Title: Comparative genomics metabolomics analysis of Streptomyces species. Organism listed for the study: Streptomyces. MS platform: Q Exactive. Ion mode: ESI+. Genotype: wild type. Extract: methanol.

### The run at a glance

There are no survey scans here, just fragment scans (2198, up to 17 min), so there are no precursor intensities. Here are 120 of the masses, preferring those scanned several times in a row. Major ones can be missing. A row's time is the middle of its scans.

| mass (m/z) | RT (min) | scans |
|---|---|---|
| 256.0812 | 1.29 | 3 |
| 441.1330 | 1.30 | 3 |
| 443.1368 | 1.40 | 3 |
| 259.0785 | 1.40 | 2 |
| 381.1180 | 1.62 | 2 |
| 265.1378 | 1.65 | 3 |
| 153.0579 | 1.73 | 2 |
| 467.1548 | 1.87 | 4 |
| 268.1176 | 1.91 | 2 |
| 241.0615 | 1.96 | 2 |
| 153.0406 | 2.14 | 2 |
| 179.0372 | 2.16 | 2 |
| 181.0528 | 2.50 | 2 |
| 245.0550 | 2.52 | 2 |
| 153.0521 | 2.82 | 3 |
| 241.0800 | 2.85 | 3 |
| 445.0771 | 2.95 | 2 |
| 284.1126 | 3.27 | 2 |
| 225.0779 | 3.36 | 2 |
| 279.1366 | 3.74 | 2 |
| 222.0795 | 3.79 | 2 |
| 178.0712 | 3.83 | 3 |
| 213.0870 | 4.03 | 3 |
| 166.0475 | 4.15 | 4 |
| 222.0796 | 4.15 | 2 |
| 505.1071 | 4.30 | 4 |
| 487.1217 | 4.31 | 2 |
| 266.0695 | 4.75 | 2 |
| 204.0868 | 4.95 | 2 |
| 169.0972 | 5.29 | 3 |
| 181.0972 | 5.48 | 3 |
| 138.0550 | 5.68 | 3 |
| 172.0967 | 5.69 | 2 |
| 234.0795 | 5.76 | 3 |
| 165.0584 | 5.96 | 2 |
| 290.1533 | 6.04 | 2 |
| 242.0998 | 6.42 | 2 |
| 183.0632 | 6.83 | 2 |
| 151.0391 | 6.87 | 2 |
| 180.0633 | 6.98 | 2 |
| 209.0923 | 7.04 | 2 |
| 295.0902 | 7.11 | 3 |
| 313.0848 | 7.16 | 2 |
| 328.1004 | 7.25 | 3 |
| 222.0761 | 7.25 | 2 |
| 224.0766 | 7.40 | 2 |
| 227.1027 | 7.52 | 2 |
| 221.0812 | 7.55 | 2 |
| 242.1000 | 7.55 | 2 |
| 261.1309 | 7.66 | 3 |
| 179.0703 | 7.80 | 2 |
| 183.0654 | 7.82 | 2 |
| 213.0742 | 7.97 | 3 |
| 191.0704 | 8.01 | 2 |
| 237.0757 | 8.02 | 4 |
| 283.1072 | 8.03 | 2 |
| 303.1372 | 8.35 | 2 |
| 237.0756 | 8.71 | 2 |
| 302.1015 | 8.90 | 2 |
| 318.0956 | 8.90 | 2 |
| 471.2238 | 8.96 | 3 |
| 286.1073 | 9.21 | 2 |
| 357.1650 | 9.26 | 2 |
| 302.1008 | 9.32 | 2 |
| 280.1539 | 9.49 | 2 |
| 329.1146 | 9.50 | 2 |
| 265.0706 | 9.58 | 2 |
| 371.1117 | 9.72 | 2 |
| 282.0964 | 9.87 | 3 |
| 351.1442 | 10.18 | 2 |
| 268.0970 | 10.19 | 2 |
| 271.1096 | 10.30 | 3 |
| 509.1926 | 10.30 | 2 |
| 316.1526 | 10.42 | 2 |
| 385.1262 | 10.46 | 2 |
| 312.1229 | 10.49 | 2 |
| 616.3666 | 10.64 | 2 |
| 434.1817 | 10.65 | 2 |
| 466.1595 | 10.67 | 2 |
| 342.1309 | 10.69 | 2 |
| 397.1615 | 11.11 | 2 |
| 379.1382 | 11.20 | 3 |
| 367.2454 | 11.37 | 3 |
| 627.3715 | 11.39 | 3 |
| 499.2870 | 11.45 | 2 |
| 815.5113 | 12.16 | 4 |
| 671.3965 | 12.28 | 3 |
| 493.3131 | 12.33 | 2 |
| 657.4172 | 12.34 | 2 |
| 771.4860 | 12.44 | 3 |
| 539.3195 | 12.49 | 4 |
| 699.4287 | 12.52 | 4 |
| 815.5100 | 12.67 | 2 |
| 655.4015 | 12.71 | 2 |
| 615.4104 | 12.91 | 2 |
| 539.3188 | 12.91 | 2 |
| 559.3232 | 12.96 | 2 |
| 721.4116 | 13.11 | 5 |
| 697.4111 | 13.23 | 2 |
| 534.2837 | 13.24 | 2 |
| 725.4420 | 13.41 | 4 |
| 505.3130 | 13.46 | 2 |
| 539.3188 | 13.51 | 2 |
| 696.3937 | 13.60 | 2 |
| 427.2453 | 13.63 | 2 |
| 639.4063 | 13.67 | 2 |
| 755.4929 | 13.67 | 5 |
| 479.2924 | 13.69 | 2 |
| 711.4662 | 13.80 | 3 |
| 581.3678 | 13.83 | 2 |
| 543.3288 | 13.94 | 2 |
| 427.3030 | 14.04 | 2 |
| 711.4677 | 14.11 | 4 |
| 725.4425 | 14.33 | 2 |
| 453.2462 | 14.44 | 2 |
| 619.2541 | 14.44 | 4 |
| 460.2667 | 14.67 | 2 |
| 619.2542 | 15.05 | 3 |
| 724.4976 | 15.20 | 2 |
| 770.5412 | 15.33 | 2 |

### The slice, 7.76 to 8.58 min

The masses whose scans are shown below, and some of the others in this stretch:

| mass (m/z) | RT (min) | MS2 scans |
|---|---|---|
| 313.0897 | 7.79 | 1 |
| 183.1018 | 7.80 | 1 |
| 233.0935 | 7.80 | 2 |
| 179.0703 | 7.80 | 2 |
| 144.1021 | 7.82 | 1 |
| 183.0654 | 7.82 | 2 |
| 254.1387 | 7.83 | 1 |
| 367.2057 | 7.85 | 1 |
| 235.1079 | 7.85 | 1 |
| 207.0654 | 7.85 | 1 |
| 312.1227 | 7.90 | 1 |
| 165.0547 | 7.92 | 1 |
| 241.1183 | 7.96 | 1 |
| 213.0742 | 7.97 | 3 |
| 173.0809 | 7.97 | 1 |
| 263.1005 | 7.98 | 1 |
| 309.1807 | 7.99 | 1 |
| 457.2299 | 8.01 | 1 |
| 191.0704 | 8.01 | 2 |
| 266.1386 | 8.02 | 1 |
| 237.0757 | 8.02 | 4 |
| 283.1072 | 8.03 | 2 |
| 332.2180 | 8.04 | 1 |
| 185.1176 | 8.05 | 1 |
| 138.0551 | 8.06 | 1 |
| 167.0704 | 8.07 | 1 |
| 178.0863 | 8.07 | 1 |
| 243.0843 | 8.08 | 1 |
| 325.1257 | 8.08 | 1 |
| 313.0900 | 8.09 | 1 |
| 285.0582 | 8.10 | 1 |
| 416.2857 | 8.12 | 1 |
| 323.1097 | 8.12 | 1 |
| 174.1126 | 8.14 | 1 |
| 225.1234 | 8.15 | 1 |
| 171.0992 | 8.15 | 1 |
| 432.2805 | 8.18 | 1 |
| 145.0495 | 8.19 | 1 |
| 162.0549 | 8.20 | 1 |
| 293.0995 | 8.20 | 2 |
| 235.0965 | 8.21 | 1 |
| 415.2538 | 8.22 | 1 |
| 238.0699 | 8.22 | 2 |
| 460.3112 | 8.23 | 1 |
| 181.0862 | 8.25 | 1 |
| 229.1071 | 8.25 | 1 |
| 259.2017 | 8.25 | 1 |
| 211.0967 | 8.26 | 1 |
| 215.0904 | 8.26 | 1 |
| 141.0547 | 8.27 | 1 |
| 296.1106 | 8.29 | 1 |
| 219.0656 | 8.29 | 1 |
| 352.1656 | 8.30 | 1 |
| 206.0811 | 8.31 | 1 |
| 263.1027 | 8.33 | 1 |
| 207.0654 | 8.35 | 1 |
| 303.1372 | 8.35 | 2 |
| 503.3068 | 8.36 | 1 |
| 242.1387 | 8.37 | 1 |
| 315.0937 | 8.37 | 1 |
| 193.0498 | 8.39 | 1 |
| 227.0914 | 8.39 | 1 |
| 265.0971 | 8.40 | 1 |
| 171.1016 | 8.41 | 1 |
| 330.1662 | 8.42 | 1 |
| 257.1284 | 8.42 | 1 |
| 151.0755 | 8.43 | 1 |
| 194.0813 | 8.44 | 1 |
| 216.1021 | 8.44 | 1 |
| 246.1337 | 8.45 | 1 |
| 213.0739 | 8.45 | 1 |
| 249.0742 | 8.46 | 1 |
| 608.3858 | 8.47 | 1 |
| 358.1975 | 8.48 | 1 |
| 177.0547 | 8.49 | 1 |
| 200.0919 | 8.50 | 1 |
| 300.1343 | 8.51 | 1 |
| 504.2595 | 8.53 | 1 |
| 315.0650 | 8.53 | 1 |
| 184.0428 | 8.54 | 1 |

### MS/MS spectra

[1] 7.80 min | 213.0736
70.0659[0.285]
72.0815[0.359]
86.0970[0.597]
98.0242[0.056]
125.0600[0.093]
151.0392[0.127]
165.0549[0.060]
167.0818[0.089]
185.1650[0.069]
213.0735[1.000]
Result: Small ions: 167.0818 C8H11N2O2+, 70.0659 C4H8N+. No formula scored well. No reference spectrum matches.

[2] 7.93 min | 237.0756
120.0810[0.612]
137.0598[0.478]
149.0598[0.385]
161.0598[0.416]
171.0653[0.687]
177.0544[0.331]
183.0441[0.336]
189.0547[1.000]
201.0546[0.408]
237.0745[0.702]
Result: Mass differences fit 2 H2O to 201.0546, 3 H2O to 183.0441, C2H4O2 to 177.0544. No formula scored well. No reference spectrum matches.

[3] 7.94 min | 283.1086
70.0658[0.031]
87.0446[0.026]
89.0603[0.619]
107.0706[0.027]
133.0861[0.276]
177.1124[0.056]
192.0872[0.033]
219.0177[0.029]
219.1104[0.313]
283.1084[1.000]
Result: Ion C16H15N2O3+, likely [M+H]+ of C16H14N2O3; structure open. This scan alone may not settle the call.
Peak formulas, by exact mass:
- 70.0658 C4H8N+
- 87.0446 C4H7O2+
- 283.1084 precursor

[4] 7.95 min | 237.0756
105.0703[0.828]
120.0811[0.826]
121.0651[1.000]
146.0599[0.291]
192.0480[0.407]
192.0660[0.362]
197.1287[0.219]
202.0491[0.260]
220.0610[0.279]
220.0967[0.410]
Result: Small ions: 121.0651 C8H9O+, 105.0703 C8H9+. No formula scored well. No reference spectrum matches.

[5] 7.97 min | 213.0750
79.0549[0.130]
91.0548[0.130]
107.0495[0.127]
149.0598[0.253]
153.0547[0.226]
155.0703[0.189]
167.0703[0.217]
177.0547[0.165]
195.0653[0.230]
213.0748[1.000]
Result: Mass differences fit H2O to 195.0653, CH2O2 to 167.0703, C2H4O2 to 153.0547, CH2O2 + H2O to 149.0598. Small ions: 155.0703 C8H11O3+, 153.0547 C8H9O3+, 107.0495 C7H7O+, 91.0548 C7H7+, 79.0549 C6H7+. No formula scored well. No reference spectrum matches.

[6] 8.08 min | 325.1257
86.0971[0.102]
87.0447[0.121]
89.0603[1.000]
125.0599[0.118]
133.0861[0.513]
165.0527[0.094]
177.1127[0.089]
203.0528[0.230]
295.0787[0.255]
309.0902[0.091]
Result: Small ions: 133.0861 C6H13O3+, 125.0599 C7H9O2+, 89.0603 C4H9O2+, 87.0447 C4H7O2+, 86.0971 C5H12N+. No formula scored well. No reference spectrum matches.

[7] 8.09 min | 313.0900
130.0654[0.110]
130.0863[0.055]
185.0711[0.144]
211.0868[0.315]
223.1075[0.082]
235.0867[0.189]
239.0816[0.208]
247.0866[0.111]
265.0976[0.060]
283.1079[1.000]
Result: Small ions: 130.0863 C6H12NO2+, 130.0654 C9H8N+. No formula scored well. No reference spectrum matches.

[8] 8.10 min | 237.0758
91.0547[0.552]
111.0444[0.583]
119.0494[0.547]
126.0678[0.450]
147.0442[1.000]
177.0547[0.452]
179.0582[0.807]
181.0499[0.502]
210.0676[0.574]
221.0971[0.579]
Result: Mass differences fit C2H4O2 to 177.0547. Small ions: 111.0444 C6H7O2+, 91.0547 C7H7+. No formula scored well. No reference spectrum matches.

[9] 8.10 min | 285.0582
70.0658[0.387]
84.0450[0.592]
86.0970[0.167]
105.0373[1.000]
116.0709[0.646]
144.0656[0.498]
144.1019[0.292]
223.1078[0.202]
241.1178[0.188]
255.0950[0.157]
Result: Small ions: 84.0450 C4H6NO+, 70.0658 C4H8N+. No formula scored well. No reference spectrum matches.

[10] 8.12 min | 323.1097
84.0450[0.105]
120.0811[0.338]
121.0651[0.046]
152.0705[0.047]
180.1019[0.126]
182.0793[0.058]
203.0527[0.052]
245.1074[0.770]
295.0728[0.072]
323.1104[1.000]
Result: Small ions: 121.0651 C8H9O+, 120.0811 C8H10N+, 84.0450 C4H6NO+. No formula scored well. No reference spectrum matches.

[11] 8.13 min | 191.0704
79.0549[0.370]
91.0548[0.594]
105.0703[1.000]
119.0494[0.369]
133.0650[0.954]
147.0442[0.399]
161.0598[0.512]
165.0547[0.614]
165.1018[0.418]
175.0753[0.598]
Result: The ion is C11H11O3+.
Peak formulas, by exact mass:
- 79.0549 C6H7+
- 91.0548 C7H7+
- 105.0703 C8H9+ (C3H2O3 lost)
- 119.0494 C8H7O+ (C3H4O2 lost)
- 133.0650 C9H9O+ (C2H2O2 lost)
- 147.0442 C9H7O2+ (C2H4O lost)
- 161.0598 C10H9O2+ (CH2O lost)
- 165.0547 C9H9O3+ (C2H2 lost)

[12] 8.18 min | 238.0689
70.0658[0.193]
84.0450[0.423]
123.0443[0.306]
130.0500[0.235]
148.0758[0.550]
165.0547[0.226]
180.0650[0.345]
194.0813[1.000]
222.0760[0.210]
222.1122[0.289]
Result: Small ions: 130.0500 C5H8NO3+, 123.0443 C7H7O2+, 84.0450 C4H6NO+, 70.0658 C4H8N+. No formula scored well. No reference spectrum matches.

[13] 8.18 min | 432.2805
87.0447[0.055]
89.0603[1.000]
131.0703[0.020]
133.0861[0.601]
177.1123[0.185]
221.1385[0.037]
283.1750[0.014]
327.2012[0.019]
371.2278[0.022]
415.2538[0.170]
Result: [M+NH4]+ of C18H38O10, probably Nonaethylene glycol, OCCOCCOCCOCCOCCOCCOCCOCCOCCO.
Peak formulas, by exact mass:
- 87.0447 C4H7O2+
- 89.0603 C4H9O2+
- 133.0861 C6H13O3+
- 177.1123 C8H17O4+
- 415.2538 C18H39O10+ (NH3 lost)
Candidates for C18H38O10 [M+NH4]+, with the chance of each:
- Nonaethylene glycol, OCCOCCOCCOCCOCCOCCOCCOCCOCCO, p=88%
- none of these, p=12%

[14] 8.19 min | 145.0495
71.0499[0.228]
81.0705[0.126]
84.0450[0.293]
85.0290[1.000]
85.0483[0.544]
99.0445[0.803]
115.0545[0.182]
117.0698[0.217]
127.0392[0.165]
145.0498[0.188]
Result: The ion is C6H9O4+.
Peak formulas, by exact mass:
- 71.0499 C4H7O+ (C2H2O3 lost)
- 85.0290 C4H5O2+ (C2H4O2 lost)
- 99.0445 C5H7O2+ (CH2O2 lost)
- 127.0392 C6H7O3+ (H2O lost)
- 145.0498 precursor

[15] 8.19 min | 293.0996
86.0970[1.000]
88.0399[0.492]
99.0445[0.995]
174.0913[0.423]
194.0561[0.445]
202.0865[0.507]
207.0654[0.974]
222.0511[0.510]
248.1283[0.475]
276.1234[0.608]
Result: Small ions: 99.0445 C5H7O2+, 88.0399 C3H6NO2+, 86.0970 C5H12N+. No formula scored well. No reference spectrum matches.

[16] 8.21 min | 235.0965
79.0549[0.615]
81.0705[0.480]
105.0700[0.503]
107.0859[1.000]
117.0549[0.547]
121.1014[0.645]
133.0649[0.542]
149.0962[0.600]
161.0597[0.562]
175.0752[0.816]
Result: Mass differences fit C2H4O2 to 175.0752, C3H2O3 to 149.0962. Small ions: 149.0962 C10H13O+, 121.1014 C9H13+, 117.0549 C5H9O3+, 107.0859 C8H11+, 105.0700 C8H9+, 81.0705 C6H9+, 79.0549 C6H7+. No formula scored well. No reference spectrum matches.

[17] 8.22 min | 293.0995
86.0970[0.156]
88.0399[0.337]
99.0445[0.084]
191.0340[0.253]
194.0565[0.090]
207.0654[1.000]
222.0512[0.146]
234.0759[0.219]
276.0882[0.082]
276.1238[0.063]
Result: Small ions: 99.0445 C5H7O2+, 88.0399 C3H6NO2+, 86.0970 C5H12N+. No formula scored well. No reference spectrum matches.

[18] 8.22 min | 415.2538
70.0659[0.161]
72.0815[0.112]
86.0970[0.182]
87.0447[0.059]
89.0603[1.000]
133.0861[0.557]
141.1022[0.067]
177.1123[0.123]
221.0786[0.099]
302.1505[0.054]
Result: Comes out with scan 13, and together they fit one molecule, C18H38O10, as [M+NH4]+ there and [M+H]+ here. From this scan alone: Small ions: 141.1022 C7H13N2O+, 133.0861 C6H13O3+, 89.0603 C4H9O2+, 87.0447 C4H7O2+, 86.0970 C5H12N+, 72.0815 C4H10N+, 70.0659 C4H8N+. No formula scored well. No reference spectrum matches.

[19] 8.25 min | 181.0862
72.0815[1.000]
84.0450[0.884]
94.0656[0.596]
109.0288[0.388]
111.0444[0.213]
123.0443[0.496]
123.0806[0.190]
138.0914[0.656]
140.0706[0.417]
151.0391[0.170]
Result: Best ion formula, uncertain: C10H13O3+. Some main peaks are unassigned, so the spectrum may be mixed.

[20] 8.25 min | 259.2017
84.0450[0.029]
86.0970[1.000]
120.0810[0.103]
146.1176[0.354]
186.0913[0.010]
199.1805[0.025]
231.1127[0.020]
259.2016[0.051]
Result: Tentatively Leu-leu-ome, COC(=O)C(CC(C)C)NC(=O)C(N)CC(C)C or a related isomer (C13H26N2O3, [M+H]+).
Peak formulas, by exact mass:
- 86.0970 C5H12N+
- 120.0810 C8H10N+
- 146.1176 C7H16NO2+
- 259.2016 precursor

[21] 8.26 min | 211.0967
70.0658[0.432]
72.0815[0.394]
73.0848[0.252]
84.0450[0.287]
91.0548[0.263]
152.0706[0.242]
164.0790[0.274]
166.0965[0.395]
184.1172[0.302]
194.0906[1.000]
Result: Small ions: 152.0706 C8H10NO2+, 91.0548 C7H7+, 72.0815 C4H10N+, 70.0658 C4H8N+. No formula scored well. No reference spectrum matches.

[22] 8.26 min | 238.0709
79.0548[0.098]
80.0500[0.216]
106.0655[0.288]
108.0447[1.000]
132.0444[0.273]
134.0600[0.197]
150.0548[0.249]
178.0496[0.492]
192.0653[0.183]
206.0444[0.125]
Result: Ion C11H12NO5+, likely [M+H]+ of C11H11NO5; structure open.
Peak formulas, by exact mass:
- 79.0548 C6H7+
- 80.0500 C5H6N+
- 106.0655 C7H8N+
- 108.0447 C6H6NO+
- 132.0444 C8H6NO+
- 134.0600 C8H8NO+
- 150.0548 C8H8NO2+ (C3H4O3 lost)
- 178.0496 C9H8NO3+ (C2H4O2 lost)
- 192.0653 C10H10NO3+ (CH2O2 lost)
- 206.0444 C10H8NO4+ (CH4O lost)

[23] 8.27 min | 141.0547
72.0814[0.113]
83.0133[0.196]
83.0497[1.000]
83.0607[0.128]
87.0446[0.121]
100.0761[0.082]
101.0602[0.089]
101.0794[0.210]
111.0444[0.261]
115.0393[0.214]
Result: The ion is C7H9O3+.
Peak formulas, by exact mass:
- 83.0133 C4H3O2+ (C3H6O lost)
- 83.0497 C5H7O+ (C2H2O2 lost)
- 87.0446 C4H7O2+ (C3H2O lost)
- 111.0444 C6H7O2+ (CH2O lost)
- 115.0393 C5H7O3+ (C2H2 lost)

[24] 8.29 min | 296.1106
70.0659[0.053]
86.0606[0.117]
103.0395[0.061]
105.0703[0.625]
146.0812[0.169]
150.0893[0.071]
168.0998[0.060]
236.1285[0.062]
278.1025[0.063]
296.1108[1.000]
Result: Small ions: 146.0812 C6H12NO3+, 105.0703 C8H9+, 103.0395 C4H7O3+, 86.0606 C4H8NO+, 70.0659 C4H8N+. Candidate ion formulas, none certain: C12H19NNaO6+, score 0.44. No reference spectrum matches.

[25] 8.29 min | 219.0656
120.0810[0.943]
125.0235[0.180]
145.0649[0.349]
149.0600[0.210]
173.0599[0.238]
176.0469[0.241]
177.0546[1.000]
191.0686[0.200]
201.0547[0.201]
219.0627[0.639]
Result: Mass differences fit H2O to 201.0547, C2H2O to 177.0546, CH2O2 to 173.0599, C2H2O3 to 145.0649. Small ions: 125.0235 C6H5O3+. No formula scored well. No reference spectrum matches.

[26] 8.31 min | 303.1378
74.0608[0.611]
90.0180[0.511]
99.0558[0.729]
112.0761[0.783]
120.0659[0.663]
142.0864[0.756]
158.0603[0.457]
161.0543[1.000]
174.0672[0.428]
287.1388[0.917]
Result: Ion C13H23N2O4S+, likely [M+H]+ of C13H22N2O4S; structure open. This scan alone may not settle the call.
Peak formulas, by exact mass:
- 74.0608 C3H8NO+
- 90.0180 C2H4NO3+
- 99.0558 C4H7N2O+
- 112.0761 C6H10NO+
- 120.0659 C4H10NO3+
- 142.0864 C7H12NO2+
- 158.0603 C10H8NO+
- 174.0672 C11H10O2+•

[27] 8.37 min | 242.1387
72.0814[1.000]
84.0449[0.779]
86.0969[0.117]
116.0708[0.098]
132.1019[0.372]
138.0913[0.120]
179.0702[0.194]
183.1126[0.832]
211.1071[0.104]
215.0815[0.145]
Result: Ion C12H20NO4+, likely [M+H]+ of C12H19NO4; structure open.
Peak formulas, by exact mass:
- 72.0814 C4H10N+
- 84.0449 C4H6NO+
- 86.0969 C5H12N+
- 116.0708 C5H10NO2+
- 132.1019 C6H14NO2+
- 138.0913 C8H12NO+
- 179.0702 C10H11O3+

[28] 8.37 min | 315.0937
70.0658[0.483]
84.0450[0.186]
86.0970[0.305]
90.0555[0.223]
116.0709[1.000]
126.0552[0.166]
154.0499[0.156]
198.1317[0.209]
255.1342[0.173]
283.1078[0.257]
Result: Candidate ion formulas, none certain: C11H15N4O7+, score 0.84. The first would be C11H14N4O7 as [M+H]+. Under C11H15N4O7+: peaks explained: 154.0499 C7H8NO3+, 126.0552 C6H8NO2+, 116.0709 C5H10NO2+, 90.0555 C3H8NO2+, 86.0970 C5H12N+, 84.0450 C4H6NO+, 70.0658 C4H8N+. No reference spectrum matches.

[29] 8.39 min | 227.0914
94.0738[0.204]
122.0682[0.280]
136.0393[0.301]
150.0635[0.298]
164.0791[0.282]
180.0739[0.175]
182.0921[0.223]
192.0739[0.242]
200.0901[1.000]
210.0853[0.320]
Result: Best ion formula, uncertain: C11H15O5+. Some main peaks are unassigned, so the spectrum may be mixed.

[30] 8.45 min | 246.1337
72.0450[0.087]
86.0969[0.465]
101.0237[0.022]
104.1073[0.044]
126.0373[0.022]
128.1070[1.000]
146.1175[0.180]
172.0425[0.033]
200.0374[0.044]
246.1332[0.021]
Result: Ion C11H20NO5+, likely [M+H]+ of C11H19NO5; structure open.
Peak formulas, by exact mass:
- 72.0450 C3H6NO+
- 86.0969 C5H12N+
- 104.1073 C5H14NO+
- 128.1070 C7H14NO+
- 146.1175 C7H16NO2+
- 246.1332 precursor
Candidates for C11H19NO5 [M+H]+, with the chance of each:
- CC(=O)NCCCCCOC(=O)CCC(=O)O (in silico), p=18%
- none of these, p=82%

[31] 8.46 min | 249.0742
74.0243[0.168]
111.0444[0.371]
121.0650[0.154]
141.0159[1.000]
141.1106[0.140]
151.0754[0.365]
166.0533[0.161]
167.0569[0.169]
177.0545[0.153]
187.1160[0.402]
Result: Small ions: 167.0569 C6H7N4O2+, 121.0650 C8H9O+, 111.0444 C6H7O2+, 74.0243 C2H4NO2+. No formula scored well. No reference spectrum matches.

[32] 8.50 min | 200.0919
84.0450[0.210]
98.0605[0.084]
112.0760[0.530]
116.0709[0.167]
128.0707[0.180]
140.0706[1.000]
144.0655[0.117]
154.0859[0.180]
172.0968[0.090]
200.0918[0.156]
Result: The ion is C9H14NO4+. Likely class: Carboxylic acids and derivatives.
Peak formulas, by exact mass:
- 84.0450 C4H6NO+
- 98.0605 C5H8NO+
- 112.0760 C6H10NO+ (C3H4O3 lost)
- 116.0709 C5H10NO2+ (C4H4O2 lost)
- 128.0707 C6H10NO2+ (C3H4O2 lost)
- 140.0706 C7H10NO2+ (C2H4O2 lost)
- 144.0655 C6H10NO3+ (C3H4O lost)
- 154.0859 C8H12NO2+ (CH2O2 lost)
- 172.0968 C8H14NO3+ (CO lost)
- 200.0918 precursor

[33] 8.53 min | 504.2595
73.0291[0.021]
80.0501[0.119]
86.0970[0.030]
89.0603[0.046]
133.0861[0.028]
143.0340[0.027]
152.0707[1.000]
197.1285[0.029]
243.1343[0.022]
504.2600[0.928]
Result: Small ions: 152.0707 C8H10NO2+, 80.0501 C5H6N+. No formula scored well. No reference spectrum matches.

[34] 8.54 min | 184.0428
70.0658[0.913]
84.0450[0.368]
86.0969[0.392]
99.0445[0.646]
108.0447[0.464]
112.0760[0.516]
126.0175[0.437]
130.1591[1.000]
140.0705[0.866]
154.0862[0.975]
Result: Small ions: 112.0760 C6H10NO+, 108.0447 C6H6NO+, 99.0445 C5H7O2+, 84.0450 C4H6NO+, 70.0658 C4H8N+. No formula scored well. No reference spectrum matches.

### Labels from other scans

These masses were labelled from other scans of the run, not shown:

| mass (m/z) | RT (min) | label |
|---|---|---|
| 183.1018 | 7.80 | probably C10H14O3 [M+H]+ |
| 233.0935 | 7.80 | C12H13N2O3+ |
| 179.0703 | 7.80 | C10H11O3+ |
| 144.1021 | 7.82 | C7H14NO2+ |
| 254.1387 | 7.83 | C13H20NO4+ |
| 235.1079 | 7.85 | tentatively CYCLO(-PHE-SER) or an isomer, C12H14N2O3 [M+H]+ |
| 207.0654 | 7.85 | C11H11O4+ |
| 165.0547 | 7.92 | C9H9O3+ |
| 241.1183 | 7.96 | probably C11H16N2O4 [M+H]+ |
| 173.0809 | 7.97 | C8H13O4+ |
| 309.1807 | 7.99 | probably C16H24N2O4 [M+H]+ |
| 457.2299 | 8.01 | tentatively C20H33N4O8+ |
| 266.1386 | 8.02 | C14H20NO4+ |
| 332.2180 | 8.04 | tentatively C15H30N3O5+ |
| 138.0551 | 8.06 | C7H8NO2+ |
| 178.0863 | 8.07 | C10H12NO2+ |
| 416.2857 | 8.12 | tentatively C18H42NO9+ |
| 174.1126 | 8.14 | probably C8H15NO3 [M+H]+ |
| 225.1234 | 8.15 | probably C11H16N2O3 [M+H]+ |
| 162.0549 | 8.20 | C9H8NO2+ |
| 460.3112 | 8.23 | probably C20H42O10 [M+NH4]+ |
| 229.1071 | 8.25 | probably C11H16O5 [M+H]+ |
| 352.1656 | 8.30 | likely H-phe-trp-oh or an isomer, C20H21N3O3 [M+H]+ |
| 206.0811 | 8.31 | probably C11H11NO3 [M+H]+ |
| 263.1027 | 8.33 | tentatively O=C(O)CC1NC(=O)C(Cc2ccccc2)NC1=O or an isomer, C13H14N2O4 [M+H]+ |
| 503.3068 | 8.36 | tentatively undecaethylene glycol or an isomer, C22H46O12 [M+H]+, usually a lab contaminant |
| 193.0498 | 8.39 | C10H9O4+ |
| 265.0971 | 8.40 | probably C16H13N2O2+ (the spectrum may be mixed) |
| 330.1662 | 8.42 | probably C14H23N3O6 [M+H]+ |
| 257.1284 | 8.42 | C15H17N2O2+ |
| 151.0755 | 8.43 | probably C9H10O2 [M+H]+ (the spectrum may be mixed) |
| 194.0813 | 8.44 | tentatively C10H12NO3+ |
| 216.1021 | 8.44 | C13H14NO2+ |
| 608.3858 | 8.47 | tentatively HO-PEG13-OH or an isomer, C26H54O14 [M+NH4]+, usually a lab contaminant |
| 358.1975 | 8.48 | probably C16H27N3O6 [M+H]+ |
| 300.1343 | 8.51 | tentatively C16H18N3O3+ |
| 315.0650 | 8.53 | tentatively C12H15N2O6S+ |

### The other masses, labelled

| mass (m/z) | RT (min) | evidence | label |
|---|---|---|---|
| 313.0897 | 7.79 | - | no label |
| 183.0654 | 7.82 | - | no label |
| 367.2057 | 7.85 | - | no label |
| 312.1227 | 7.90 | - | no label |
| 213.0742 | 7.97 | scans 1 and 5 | no label |
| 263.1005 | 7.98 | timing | probably [M+Na]+ of the molecule that gives 241.1183 (C11H16N2O4) |
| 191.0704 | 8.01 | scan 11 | C11H11O3+ |
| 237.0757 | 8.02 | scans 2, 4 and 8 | no label |
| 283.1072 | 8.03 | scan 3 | probably C16H14N2O3 [M+H]+ |
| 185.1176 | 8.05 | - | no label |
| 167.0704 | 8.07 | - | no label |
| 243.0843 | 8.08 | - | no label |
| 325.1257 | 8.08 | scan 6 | no label |
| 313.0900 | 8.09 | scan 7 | no label |
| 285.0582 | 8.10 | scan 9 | no label |
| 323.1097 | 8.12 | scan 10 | no label |
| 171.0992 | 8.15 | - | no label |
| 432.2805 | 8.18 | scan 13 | likely Nonaethylene glycol, C18H38O10 [M+NH4]+, usually a lab contaminant |
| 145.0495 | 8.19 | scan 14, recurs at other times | C6H9O4+ (perhaps background, or a peak's tail) |
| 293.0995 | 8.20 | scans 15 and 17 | no label |
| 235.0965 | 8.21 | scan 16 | no label |
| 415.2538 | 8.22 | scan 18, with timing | probably [M+H]+ of the molecule that gives 432.2805 (likely Nonaethylene glycol), usually a lab contaminant |
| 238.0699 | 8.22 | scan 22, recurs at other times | probably C11H11NO5 [M+H]+ (perhaps background, or a peak's tail) |
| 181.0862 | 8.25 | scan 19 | tentatively C10H13O3+ (the spectrum may be mixed) |
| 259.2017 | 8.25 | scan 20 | tentatively Leu-leu-ome or an isomer, C13H26N2O3 [M+H]+ |
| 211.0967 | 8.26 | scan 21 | no label |
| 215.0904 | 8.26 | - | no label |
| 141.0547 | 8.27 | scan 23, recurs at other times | C7H9O3+ (perhaps background, or a peak's tail) |
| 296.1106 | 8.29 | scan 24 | no label |
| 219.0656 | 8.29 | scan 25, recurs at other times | no label (perhaps background, or a peak's tail) |
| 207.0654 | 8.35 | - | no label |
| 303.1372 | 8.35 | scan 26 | probably C13H22N2O4S [M+H]+ |
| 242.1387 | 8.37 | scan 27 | probably C12H19NO4 [M+H]+ |
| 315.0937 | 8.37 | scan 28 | no label |
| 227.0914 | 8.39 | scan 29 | tentatively C11H15O5+ (the spectrum may be mixed) |
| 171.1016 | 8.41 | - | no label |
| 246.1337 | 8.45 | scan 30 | probably C11H19NO5 [M+H]+ |
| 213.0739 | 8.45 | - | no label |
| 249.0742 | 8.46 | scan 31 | no label |
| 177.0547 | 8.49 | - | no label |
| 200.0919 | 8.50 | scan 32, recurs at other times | C9H14NO4+ (perhaps background, or a peak's tail) |
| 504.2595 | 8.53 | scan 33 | no label |
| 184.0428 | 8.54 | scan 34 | no label |

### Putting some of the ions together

- At 7.96 min, 2 masses probably come from one molecule, C11H16N2O4: 241.1183 [M+H]+ and 263.1005 [M+Na]+.
- At 8.18 min, 2 masses probably come from one molecule, likely Nonaethylene glycol (C18H38O10), usually a lab contaminant: 432.2805 [M+NH4]+ and 415.2538 [M+H]+.